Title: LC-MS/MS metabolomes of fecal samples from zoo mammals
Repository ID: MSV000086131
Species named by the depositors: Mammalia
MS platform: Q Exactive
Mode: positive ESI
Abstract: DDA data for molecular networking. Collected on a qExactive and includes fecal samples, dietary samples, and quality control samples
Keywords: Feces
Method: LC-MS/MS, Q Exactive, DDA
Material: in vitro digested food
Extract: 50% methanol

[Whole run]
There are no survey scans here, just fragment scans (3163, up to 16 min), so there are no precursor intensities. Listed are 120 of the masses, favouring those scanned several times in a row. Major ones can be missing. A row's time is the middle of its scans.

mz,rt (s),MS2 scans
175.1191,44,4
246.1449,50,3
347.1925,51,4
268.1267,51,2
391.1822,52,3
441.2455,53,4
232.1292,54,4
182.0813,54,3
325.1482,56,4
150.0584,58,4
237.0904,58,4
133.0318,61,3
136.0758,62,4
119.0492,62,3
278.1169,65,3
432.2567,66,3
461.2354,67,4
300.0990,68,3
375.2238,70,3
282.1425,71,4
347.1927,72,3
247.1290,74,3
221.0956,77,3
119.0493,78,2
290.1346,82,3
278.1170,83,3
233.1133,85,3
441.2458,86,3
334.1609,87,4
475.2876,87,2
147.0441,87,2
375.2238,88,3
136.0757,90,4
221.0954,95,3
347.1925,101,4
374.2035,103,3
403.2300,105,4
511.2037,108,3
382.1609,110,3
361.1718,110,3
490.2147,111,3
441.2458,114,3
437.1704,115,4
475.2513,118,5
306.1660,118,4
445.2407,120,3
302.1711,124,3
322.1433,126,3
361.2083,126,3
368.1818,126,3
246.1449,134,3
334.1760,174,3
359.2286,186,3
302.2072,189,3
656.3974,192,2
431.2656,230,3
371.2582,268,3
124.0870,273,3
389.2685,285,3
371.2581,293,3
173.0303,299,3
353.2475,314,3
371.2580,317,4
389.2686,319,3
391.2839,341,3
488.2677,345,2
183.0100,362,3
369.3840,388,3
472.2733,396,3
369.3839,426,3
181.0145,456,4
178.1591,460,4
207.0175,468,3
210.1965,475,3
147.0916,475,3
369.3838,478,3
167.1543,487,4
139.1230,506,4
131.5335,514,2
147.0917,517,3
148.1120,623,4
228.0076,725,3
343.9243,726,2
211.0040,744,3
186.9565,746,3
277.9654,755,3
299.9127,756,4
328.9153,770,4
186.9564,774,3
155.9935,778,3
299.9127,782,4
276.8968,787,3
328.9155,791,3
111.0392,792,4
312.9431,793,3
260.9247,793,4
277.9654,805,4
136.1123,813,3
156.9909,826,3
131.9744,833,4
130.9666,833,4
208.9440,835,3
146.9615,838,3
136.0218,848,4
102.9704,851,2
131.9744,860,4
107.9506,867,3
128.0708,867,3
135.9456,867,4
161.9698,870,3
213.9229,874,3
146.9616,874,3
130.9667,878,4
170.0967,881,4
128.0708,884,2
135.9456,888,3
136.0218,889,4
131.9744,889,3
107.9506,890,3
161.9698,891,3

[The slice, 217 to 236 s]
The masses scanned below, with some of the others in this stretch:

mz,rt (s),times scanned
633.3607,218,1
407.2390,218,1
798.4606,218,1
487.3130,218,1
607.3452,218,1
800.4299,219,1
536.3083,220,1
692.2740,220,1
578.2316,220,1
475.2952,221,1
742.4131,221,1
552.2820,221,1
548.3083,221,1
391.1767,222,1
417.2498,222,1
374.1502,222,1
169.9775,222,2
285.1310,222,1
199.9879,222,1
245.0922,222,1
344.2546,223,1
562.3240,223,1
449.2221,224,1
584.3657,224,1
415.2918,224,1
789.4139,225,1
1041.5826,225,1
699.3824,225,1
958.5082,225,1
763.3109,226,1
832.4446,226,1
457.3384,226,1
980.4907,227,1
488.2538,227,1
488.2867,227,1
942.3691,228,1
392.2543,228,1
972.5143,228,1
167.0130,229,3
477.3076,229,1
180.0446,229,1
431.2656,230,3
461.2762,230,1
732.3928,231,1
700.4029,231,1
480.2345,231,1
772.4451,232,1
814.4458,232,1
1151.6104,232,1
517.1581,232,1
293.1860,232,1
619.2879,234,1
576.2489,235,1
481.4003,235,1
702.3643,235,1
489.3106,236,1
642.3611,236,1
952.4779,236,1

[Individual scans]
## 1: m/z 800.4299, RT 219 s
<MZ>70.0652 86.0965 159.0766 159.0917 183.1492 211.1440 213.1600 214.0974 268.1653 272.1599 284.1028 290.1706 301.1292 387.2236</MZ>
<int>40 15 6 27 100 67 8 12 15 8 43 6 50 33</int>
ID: Best ion formula, uncertain: C38H58N9O10+.
Annotated peaks:
- 70.0652 C4H8N+
- 86.0965 C5H12N+
- 159.0766 C6H11N2O3+
- 159.0917 C10H11N2+
- 183.1492 C10H19N2O+
- 211.1440 C11H19N2O2+
- 213.1600 C11H21N2O2+
- 214.0974 C12H12N3O+
- 268.1653 C13H22N3O3+
- 272.1599 C12H22N3O4+
- 284.1028 C15H14N3O3+
- 290.1706 C12H24N3O5+
- 301.1292 C15H17N4O3+

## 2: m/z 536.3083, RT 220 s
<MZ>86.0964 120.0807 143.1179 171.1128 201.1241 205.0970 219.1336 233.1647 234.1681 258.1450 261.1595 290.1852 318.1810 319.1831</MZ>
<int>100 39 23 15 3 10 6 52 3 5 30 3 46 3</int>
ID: Likely formula C26H41N5O7 ([M+H]+, ion C26H42N5O7+).
Annotated peaks:
- 86.0964 C5H12N+
- 120.0807 C8H10N+
- 143.1179 C7H15N2O+
- 171.1128 C8H15N2O2+
- 205.0970 C11H13N2O2+
- 219.1336 C9H19N2O4+
- 233.1647 C14H21N2O+
- 258.1450 C11H20N3O4+
- 261.1595 C15H21N2O2+
- 318.1810 C17H24N3O3+

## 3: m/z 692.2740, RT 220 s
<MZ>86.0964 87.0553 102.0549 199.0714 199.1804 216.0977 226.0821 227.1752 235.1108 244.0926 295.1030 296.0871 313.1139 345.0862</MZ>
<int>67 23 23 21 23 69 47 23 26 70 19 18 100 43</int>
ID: Low-mass fragments fit 102.0549 C4H8NO2+, 87.0553 C3H7N2O+, 86.0964 C5H12N+. Commonly read as 86.0964 (leucine or isoleucine immonium), though other structures fit. Formula: undetermined. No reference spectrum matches.

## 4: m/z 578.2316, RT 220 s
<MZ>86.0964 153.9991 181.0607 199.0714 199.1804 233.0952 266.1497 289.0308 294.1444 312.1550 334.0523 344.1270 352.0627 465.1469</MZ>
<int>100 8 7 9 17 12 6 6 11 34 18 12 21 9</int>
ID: Ranked ion formulas (unconfirmed): C31H36N3O6S+ 0.65. The first would be C31H35N3O6S as [M+H]+. If C31H36N3O6S+: fragment formulas: 465.1469 C25H25N2O5S+, 352.0627 C19H14NO4S+, 334.0523 C19H12NO3S+, 312.1550 C14H22N3O5+, 294.1444 C14H20N3O4+, 266.1497 C13H20N3O3+, 199.1804 C11H23N2O+, 199.0714 C8H11N2O4+, 181.0607 C8H9N2O3+, 86.0964 C5H12N+. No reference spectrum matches.

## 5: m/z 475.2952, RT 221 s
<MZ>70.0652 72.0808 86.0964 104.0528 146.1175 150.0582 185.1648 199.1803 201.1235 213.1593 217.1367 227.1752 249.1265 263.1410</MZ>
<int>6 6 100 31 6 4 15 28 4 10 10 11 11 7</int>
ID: Likely formula C22H42N4O5S ([M+H]+, ion C22H43N4O5S+).
Annotated peaks:
- 70.0652 C4H8N+
- 72.0808 C4H10N+
- 86.0964 C5H12N+
- 104.0528 C4H10NS+
- 146.1175 C7H16NO2+
- 150.0582 C5H12NO2S+
- 185.1648 C10H21N2O+
- 199.1803 C11H23N2O+
- 201.1235 C9H17N2O3+
- 213.1593 C11H21N2O2+
- 217.1367 C10H21N2OS+
- 227.1752 C12H23N2O2+

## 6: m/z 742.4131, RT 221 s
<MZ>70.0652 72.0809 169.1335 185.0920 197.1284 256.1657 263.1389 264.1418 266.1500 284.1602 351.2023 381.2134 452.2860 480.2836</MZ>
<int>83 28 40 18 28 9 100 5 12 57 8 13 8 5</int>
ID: Low-mass fragments fit 169.1335 C9H17N2O+, 72.0809 C4H10N+, 70.0652 C4H8N+. Commonly read as 70.0652 (proline immonium), though other structures fit. Ranked ion formulas (unconfirmed): C36H60N3O13+ 0.10. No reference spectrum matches.

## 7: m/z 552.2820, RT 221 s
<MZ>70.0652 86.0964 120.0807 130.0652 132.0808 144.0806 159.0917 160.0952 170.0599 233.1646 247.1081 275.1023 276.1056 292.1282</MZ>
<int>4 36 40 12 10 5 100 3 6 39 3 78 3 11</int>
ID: Composition C29H38N5O6+; not identified further. Class: Polypeptides.
Annotated peaks:
- 86.0964 C5H12N+
- 120.0807 C8H10N+
- 130.0652 C9H8N+
- 132.0808 C9H10N+
- 144.0806 C10H10N+
- 159.0917 C10H11N2+
- 170.0599 C11H8NO+
- 233.1646 C14H21N2O+
- 275.1023 C14H15N2O4+
- 292.1282 C14H18N3O4+

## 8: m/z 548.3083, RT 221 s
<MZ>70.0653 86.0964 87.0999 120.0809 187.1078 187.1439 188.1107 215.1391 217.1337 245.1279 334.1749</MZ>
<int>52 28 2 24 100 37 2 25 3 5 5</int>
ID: Best ion formula, uncertain: C27H42N5O7+. This ion alone may not settle the call.
Annotated peaks:
- 70.0653 C4H8N+
- 86.0964 C5H12N+
- 120.0809 C8H10N+
- 187.1078 C8H15N2O3+
- 187.1439 C9H19N2O2+
- 215.1391 C10H19N2O3+
- 245.1279 C14H17N2O2+

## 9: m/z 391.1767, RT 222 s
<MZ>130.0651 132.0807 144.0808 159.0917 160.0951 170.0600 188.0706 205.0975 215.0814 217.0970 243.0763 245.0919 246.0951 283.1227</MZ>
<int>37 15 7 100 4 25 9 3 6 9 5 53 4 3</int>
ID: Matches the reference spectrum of H-trp-trp-oh. Formula C22H22N4O3, ion [M+H]+, structure NC(Cc1c[nH]c2ccccc12)C(=O)NC(Cc1c[nH]c2ccccc12)C(=O)O.
Annotated peaks:
- 130.0651 C9H8N+ indolylmethyl (quinolinium)
- 132.0807 C9H10N+
- 144.0808 C10H10N+
- 159.0917 C10H11N2+ tryptophan immonium
- 170.0600 C11H8NO+
- 188.0706 C11H10NO2+
- 205.0975 C11H13N2O2+
- 215.0814 C12H11N2O2+
- 217.0970 C12H13N2O2+
- 243.0763 C13H11N2O3+
- 245.0919 C13H13N2O3+
- 283.1227 C20H15N2+

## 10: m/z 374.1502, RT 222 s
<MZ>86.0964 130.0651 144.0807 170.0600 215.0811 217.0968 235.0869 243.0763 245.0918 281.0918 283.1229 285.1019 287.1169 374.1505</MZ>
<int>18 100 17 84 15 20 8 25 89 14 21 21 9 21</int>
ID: Comes out with scan 9, and together they fit one molecule, C22H22N4O3, as [M+H]+ there and [M+H-NH3]+ here. The ion is then C22H20N3O3+.
Annotated peaks:
- 130.0651 C9H8N+
- 144.0807 C10H10N+
- 170.0600 C11H8NO+
- 215.0811 C12H11N2O2+
- 217.0968 C12H13N2O2+
- 235.0869 C15H11N2O+
- 243.0763 C13H11N2O3+
- 245.0918 C13H13N2O3+
- 281.0918 C16H13N2O3+ (C6H7N lost)
- 283.1229 C20H15N2+ (C2H5NO3 lost)
- 285.1019 C19H13N2O+ (C3H7NO2 lost)
- 287.1169 C19H15N2O+ (C3H5NO2 lost)
- 374.1505 C22H20N3O3+ (precursor)

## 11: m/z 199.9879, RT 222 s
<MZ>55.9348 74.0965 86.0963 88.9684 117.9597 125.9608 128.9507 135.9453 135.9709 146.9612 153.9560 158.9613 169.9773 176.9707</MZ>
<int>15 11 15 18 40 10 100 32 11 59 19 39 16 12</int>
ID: Reads as inorganic or metal-containing ion.

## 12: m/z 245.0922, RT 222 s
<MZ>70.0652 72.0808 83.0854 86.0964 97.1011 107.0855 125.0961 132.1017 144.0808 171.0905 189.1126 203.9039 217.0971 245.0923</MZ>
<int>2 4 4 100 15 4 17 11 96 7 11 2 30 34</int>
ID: Best ion formula, uncertain: C13H13N2O3+.

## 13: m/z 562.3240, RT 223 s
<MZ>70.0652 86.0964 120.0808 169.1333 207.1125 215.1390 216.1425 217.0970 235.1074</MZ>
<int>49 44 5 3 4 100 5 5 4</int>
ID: Composition C28H44N5O7+; not identified further.
Annotated peaks:
- 70.0652 C4H8N+
- 86.0964 C5H12N+
- 120.0808 C8H10N+
- 215.1390 C10H19N2O3+
- 217.0970 C12H13N2O2+
- 235.1074 C12H15N2O3+

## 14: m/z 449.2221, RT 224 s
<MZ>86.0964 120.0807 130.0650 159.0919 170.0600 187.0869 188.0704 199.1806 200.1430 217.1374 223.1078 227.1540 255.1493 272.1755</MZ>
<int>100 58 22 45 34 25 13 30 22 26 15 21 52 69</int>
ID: [M+H]+ of C22H32N4O4S; a weak lead is CSCCC(NC(=O)C(Cc1c[nH]c2ccccc12)NC(=O)C(N)CC(C)C)C(=O)O or something close to it.
Annotated peaks:
- 86.0964 C5H12N+
- 120.0807 C8H10N+
- 130.0650 C9H8N+
- 159.0919 C10H11N2+
- 187.0869 C11H11N2O+
- 188.0704 C11H10NO2+
- 199.1806 C11H23N2O+
- 200.1430 C14H18N+
- 217.1374 C10H21N2OS+
- 223.1078 C11H15N2O3+
- 227.1540 C15H19N2+
- 272.1755 C16H22N3O+

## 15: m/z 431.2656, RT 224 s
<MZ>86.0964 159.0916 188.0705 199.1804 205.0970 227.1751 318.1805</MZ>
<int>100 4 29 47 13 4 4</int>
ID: Likely formula C23H34N4O4 ([M+H]+, ion C23H35N4O4+).
Annotated peaks:
- 86.0964 C5H12N+
- 188.0705 C11H10NO2+
- 199.1804 C11H23N2O+
- 205.0970 C11H13N2O2+
- 227.1751 C12H23N2O2+
Chance of each structure for C23H34N4O4 [M+H]+:
- CC(C)CC(N)C(=O)NC(CC(C)C)C(=O)NC(Cc1c[nH]c2ccccc12)C(=O)O: 0.17
- CCC(C)C(N)C(=O)NC(CC(C)C)C(=O)NC(Cc1c[nH]c2ccccc12)C(=O)O: 0.12
- CCC(C)C(NC(=O)C(N)CC(C)C)C(=O)NC(Cc1c[nH]c2ccccc12)C(=O)O: 0.10
- CCC(C)C(N)C(=O)NC(C(=O)NC(Cc1c[nH]c2ccccc12)C(=O)O)C(C)CC: 0.08
- other: 0.53

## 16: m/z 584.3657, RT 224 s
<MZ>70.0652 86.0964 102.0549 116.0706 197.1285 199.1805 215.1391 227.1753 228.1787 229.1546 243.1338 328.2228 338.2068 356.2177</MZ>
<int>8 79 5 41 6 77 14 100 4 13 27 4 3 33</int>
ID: Likely formula C28H49N5O8 ([M+H]+, ion C28H50N5O8+).
Annotated peaks:
- 70.0652 C4H8N+
- 86.0964 C5H12N+
- 102.0549 C4H8NO2+
- 116.0706 C5H10NO2+
- 197.1285 C10H17N2O2+
- 199.1805 C11H23N2O+
- 215.1391 C10H19N2O3+
- 227.1753 C12H23N2O2+
- 229.1546 C11H21N2O3+
- 243.1338 C11H19N2O4+
- 328.2228 C16H30N3O4+
- 356.2177 C17H30N3O5+

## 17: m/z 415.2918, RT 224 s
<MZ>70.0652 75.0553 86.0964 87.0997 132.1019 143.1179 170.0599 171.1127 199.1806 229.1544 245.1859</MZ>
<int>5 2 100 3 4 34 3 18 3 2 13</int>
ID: [M+H]+ of C20H38N4O5; a weak lead is CC(C)CC(NC(=O)C(CC(C)C)NC(=O)C(NC(=O)C(C)N)C(C)C)C(=O)O or something close to it. Class: Polypeptides.
Annotated peaks:
- 70.0652 C4H8N+
- 86.0964 C5H12N+
- 143.1179 C7H15N2O+
- 171.1127 C8H15N2O2+
- 245.1859 C12H25N2O3+

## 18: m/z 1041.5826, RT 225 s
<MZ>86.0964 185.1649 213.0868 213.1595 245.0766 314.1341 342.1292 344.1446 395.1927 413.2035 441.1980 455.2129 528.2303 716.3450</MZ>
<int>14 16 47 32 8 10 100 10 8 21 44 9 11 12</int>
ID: Low-mass fragments fit 86.0964 C5H12N+. Formula: undetermined. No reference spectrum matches.

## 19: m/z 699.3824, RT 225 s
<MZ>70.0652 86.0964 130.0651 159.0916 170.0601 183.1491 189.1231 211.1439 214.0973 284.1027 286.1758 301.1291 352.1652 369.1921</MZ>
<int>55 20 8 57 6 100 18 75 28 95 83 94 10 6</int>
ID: Best ion formula, uncertain: C34H51N8O8+.
Annotated peaks:
- 70.0652 C4H8N+
- 86.0964 C5H12N+
- 130.0651 C9H8N+
- 159.0916 C10H11N2+
- 170.0601 C11H8NO+
- 183.1491 C10H19N2O+
- 189.1231 C8H17N2O3+
- 211.1439 C11H19N2O2+
- 214.0973 C12H12N3O+
- 284.1027 C15H14N3O3+
- 286.1758 C13H24N3O4+
- 352.1652 C20H22N3O3+
- 369.1921 C20H25N4O3+

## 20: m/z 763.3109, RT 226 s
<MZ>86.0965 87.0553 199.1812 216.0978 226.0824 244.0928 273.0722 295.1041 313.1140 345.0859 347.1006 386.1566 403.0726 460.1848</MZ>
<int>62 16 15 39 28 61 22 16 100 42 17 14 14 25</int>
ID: Low-mass fragments fit 87.0553 C3H7N2O+, 86.0965 C5H12N+. Commonly read as 86.0965 (leucine or isoleucine immonium), though other structures fit. Formula: undetermined. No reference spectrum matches.

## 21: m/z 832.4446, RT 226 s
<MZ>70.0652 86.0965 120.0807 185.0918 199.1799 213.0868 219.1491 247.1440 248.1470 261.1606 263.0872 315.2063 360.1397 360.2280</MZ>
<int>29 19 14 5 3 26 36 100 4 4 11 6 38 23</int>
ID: Low-mass fragments fit 120.0807 C8H10N+, 86.0965 C5H12N+, 70.0652 C4H8N+. Commonly read as 86.0965 (leucine or isoleucine immonium), 70.0652 (proline immonium), though other structures fit. Formula: undetermined. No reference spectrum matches.

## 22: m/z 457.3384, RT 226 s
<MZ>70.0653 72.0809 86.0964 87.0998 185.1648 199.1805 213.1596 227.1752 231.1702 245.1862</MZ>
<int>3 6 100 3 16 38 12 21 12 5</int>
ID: Composition C23H45N4O5+; not identified further.
Annotated peaks:
- 72.0809 C4H10N+
- 86.0964 C5H12N+
- 185.1648 C10H21N2O+
- 199.1805 C11H23N2O+
- 213.1596 C11H21N2O2+
- 227.1752 C12H23N2O2+
- 231.1702 C11H23N2O3+
- 245.1862 C12H25N2O3+

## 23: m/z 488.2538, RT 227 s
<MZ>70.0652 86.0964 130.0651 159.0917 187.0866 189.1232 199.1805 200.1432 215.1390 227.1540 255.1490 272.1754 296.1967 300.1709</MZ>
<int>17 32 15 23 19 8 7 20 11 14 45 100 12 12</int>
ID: Low-mass fragments fit 159.0917 C10H11N2+, 130.0651 C9H8N+, 86.0964 C5H12N+, 70.0652 C4H8N+. Commonly read as 159.0917 (tryptophan immonium), 130.0651 (indole methylene), 86.0964 (leucine or isoleucine immonium), though other structures fit. Ranked ion formulas (unconfirmed): C29H34N3O4+ 0.12. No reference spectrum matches.

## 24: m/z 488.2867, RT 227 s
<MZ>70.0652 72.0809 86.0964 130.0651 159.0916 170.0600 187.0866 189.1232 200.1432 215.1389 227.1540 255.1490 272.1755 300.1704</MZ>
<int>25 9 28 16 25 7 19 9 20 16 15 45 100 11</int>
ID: Likely formula C25H37N5O5 ([M+H]+, ion C25H38N5O5+).
Annotated peaks:
- 70.0652 C4H8N+
- 72.0809 C4H10N+
- 86.0964 C5H12N+
- 130.0651 C9H8N+
- 159.0916 C10H11N2+
- 170.0600 C11H8NO+
- 187.0866 C11H11N2O+
- 189.1232 C8H17N2O3+
- 200.1432 C14H18N+
- 215.1389 C10H19N2O3+
- 227.1540 C15H19N2+
- 255.1490 C16H19N2O+
- 272.1755 C16H22N3O+
- 300.1704 C17H22N3O2+
Chance of each structure for C25H37N5O5 [M+H]+:
- CC(C)CC(NC(=O)C(N)Cc1c[nH]c2ccccc12)C(=O)NC(CC(C)C)C(=O)NCC(=O)O (in silico): 0.06
- CCC(C)C(NC(=O)C(N)Cc1c[nH]c2ccccc12)C(=O)NC(CC(C)C)C(=O)NCC(=O)O (in silico): 0.05
- other: 0.89

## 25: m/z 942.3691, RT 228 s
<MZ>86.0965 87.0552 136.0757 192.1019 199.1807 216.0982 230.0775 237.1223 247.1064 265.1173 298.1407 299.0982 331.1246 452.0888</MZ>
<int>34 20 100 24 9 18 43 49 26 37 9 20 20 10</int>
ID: Low-mass fragments fit 136.0757 C8H10NO+, 87.0552 C3H7N2O+, 86.0965 C5H12N+. Commonly read as 136.0757 (tyrosine immonium), 86.0965 (leucine or isoleucine immonium), though other structures fit. Formula: undetermined. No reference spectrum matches.

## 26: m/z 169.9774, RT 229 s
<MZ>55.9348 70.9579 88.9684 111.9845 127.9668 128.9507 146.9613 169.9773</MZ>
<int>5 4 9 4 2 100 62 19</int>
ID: Reads as inorganic or metal-containing ion.

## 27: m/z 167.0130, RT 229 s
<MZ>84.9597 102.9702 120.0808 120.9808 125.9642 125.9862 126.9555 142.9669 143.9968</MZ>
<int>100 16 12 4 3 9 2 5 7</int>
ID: Reads as calcium adduct ion (CaC5H7N2O2+).

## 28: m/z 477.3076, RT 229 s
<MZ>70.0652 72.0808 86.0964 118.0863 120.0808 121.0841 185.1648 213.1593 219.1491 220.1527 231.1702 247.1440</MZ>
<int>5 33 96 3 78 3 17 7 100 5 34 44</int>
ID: Composition C25H41N4O5+; not identified further.
Annotated peaks:
- 70.0652 C4H8N+
- 72.0808 C4H10N+
- 86.0964 C5H12N+
- 120.0808 C8H10N+
- 185.1648 C10H21N2O+
- 213.1593 C11H21N2O2+
- 219.1491 C13H19N2O+
- 231.1702 C11H23N2O3+
- 247.1440 C14H19N2O2+

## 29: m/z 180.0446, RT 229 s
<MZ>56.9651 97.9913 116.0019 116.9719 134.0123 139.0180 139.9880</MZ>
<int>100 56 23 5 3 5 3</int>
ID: Reads as calcium adduct ion (CaC6H10N3O+).

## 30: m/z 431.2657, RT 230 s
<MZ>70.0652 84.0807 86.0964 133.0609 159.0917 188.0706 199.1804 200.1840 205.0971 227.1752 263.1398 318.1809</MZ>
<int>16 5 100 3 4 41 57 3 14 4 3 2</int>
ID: Likely formula C23H34N4O4 ([M+H]+, ion C23H35N4O4+).
Annotated peaks:
- 70.0652 C4H8N+
- 84.0807 C5H10N+
- 86.0964 C5H12N+
- 159.0917 C10H11N2+
- 188.0706 C11H10NO2+
- 199.1804 C11H23N2O+
- 205.0971 C11H13N2O2+
Chance of each structure for C23H34N4O4 [M+H]+:
- CC(C)CC(N)C(=O)NC(CC(C)C)C(=O)NC(Cc1c[nH]c2ccccc12)C(=O)O: 0.17
- CCC(C)C(N)C(=O)NC(CC(C)C)C(=O)NC(Cc1c[nH]c2ccccc12)C(=O)O: 0.12
- CCC(C)C(NC(=O)C(N)CC(C)C)C(=O)NC(Cc1c[nH]c2ccccc12)C(=O)O: 0.10
- CCC(C)C(N)C(=O)NC(C(=O)NC(Cc1c[nH]c2ccccc12)C(=O)O)C(C)CC: 0.08
- other: 0.53

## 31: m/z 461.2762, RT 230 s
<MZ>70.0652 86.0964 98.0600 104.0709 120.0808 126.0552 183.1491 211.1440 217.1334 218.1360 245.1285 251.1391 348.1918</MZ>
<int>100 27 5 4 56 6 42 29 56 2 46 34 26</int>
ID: [M+H]+ of C24H36N4O5; a weak lead is CC(C)CC(C)NC(=O)C(Cc1ccccc1)NC(=O)C1CCCN1C(=O)C(N)CC(=O)O or something close to it.
Annotated peaks:
- 70.0652 C4H8N+
- 86.0964 C5H12N+
- 98.0600 C5H8NO+
- 104.0709 C4H10NO2+
- 120.0808 C8H10N+
- 126.0552 C6H8NO2+
- 183.1491 C10H19N2O+
- 211.1440 C11H19N2O2+
- 217.1334 C13H17N2O+
- 245.1285 C14H17N2O2+
- 251.1391 C13H19N2O3+
- 348.1918 C18H26N3O4+

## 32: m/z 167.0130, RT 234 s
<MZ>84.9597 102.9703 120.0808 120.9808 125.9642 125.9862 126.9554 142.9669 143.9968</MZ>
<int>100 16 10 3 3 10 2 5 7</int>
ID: Reads as calcium adduct ion (CaC5H7N2O2+).

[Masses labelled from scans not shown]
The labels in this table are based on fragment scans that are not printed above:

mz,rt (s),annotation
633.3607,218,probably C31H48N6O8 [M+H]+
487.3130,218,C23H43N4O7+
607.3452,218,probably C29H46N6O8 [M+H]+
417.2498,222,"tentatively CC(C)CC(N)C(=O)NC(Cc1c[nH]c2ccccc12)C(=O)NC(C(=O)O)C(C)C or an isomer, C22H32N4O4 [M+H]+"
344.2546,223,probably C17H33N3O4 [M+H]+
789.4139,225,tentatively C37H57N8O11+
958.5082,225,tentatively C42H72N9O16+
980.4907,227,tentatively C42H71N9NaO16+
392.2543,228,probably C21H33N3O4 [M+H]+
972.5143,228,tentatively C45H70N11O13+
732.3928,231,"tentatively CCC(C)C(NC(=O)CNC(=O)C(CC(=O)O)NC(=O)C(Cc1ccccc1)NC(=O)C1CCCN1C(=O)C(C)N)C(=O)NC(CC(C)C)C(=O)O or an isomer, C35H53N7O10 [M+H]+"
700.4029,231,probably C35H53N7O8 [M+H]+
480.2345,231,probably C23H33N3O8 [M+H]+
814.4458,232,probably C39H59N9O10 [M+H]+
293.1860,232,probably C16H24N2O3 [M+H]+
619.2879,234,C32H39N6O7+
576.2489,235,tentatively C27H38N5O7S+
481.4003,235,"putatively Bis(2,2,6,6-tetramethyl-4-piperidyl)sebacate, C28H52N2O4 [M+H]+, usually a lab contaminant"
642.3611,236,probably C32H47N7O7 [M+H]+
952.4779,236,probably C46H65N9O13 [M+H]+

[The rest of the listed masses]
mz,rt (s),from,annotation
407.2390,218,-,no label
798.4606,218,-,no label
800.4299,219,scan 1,tentatively C38H58N9O10+
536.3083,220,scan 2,probably C26H41N5O7 [M+H]+
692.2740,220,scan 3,no label
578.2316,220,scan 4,no label
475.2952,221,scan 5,probably C22H42N4O5S [M+H]+
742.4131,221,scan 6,no label
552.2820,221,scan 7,C29H38N5O6+
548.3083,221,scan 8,tentatively C27H42N5O7+
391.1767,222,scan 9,"putatively H-trp-trp-oh, C22H22N4O3 [M+H]+"
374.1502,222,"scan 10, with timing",probably [M+H-NH3]+ of the molecule that gives 391.1767 (putatively H-trp-trp-oh)
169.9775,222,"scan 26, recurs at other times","probably an inorganic or metal-containing ion (perhaps background, or a peak's tail)"
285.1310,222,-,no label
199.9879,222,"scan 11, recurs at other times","probably an inorganic or metal-containing ion (perhaps background, or a peak's tail)"
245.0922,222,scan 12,tentatively C13H13N2O3+
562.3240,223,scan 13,C28H44N5O7+
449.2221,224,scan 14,"tentatively CSCCC(NC(=O)C(Cc1c[nH]c2ccccc12)NC(=O)C(N)CC(C)C)C(=O)O or an isomer, C22H32N4O4S [M+H]+"
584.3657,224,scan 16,probably C28H49N5O8 [M+H]+
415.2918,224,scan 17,"tentatively CC(C)CC(NC(=O)C(CC(C)C)NC(=O)C(NC(=O)C(C)N)C(C)C)C(=O)O or an isomer, C20H38N4O5 [M+H]+"
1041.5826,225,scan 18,no label
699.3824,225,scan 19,tentatively C34H51N8O8+
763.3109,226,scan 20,no label
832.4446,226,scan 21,no label
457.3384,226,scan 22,C23H45N4O5+
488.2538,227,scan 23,no label
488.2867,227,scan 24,probably C25H37N5O5 [M+H]+
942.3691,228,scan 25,no label
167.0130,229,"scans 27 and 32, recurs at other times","probably a calcium adduct ion (perhaps background, or a peak's tail)"
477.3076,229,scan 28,C25H41N4O5+
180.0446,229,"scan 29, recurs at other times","probably a calcium adduct ion (perhaps background, or a peak's tail)"
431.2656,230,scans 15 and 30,probably C23H34N4O4 [M+H]+
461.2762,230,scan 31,"tentatively CC(C)CC(C)NC(=O)C(Cc1ccccc1)NC(=O)C1CCCN1C(=O)C(N)CC(=O)O or an isomer, C24H36N4O5 [M+H]+"
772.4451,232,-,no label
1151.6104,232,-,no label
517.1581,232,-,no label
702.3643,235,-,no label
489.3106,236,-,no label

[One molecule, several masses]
- At 222 s, 2 masses probably come from one molecule, putatively H-trp-trp-oh (C22H22N4O3): 391.1767 [M+H]+ and 374.1502 [M+H-NH3]+.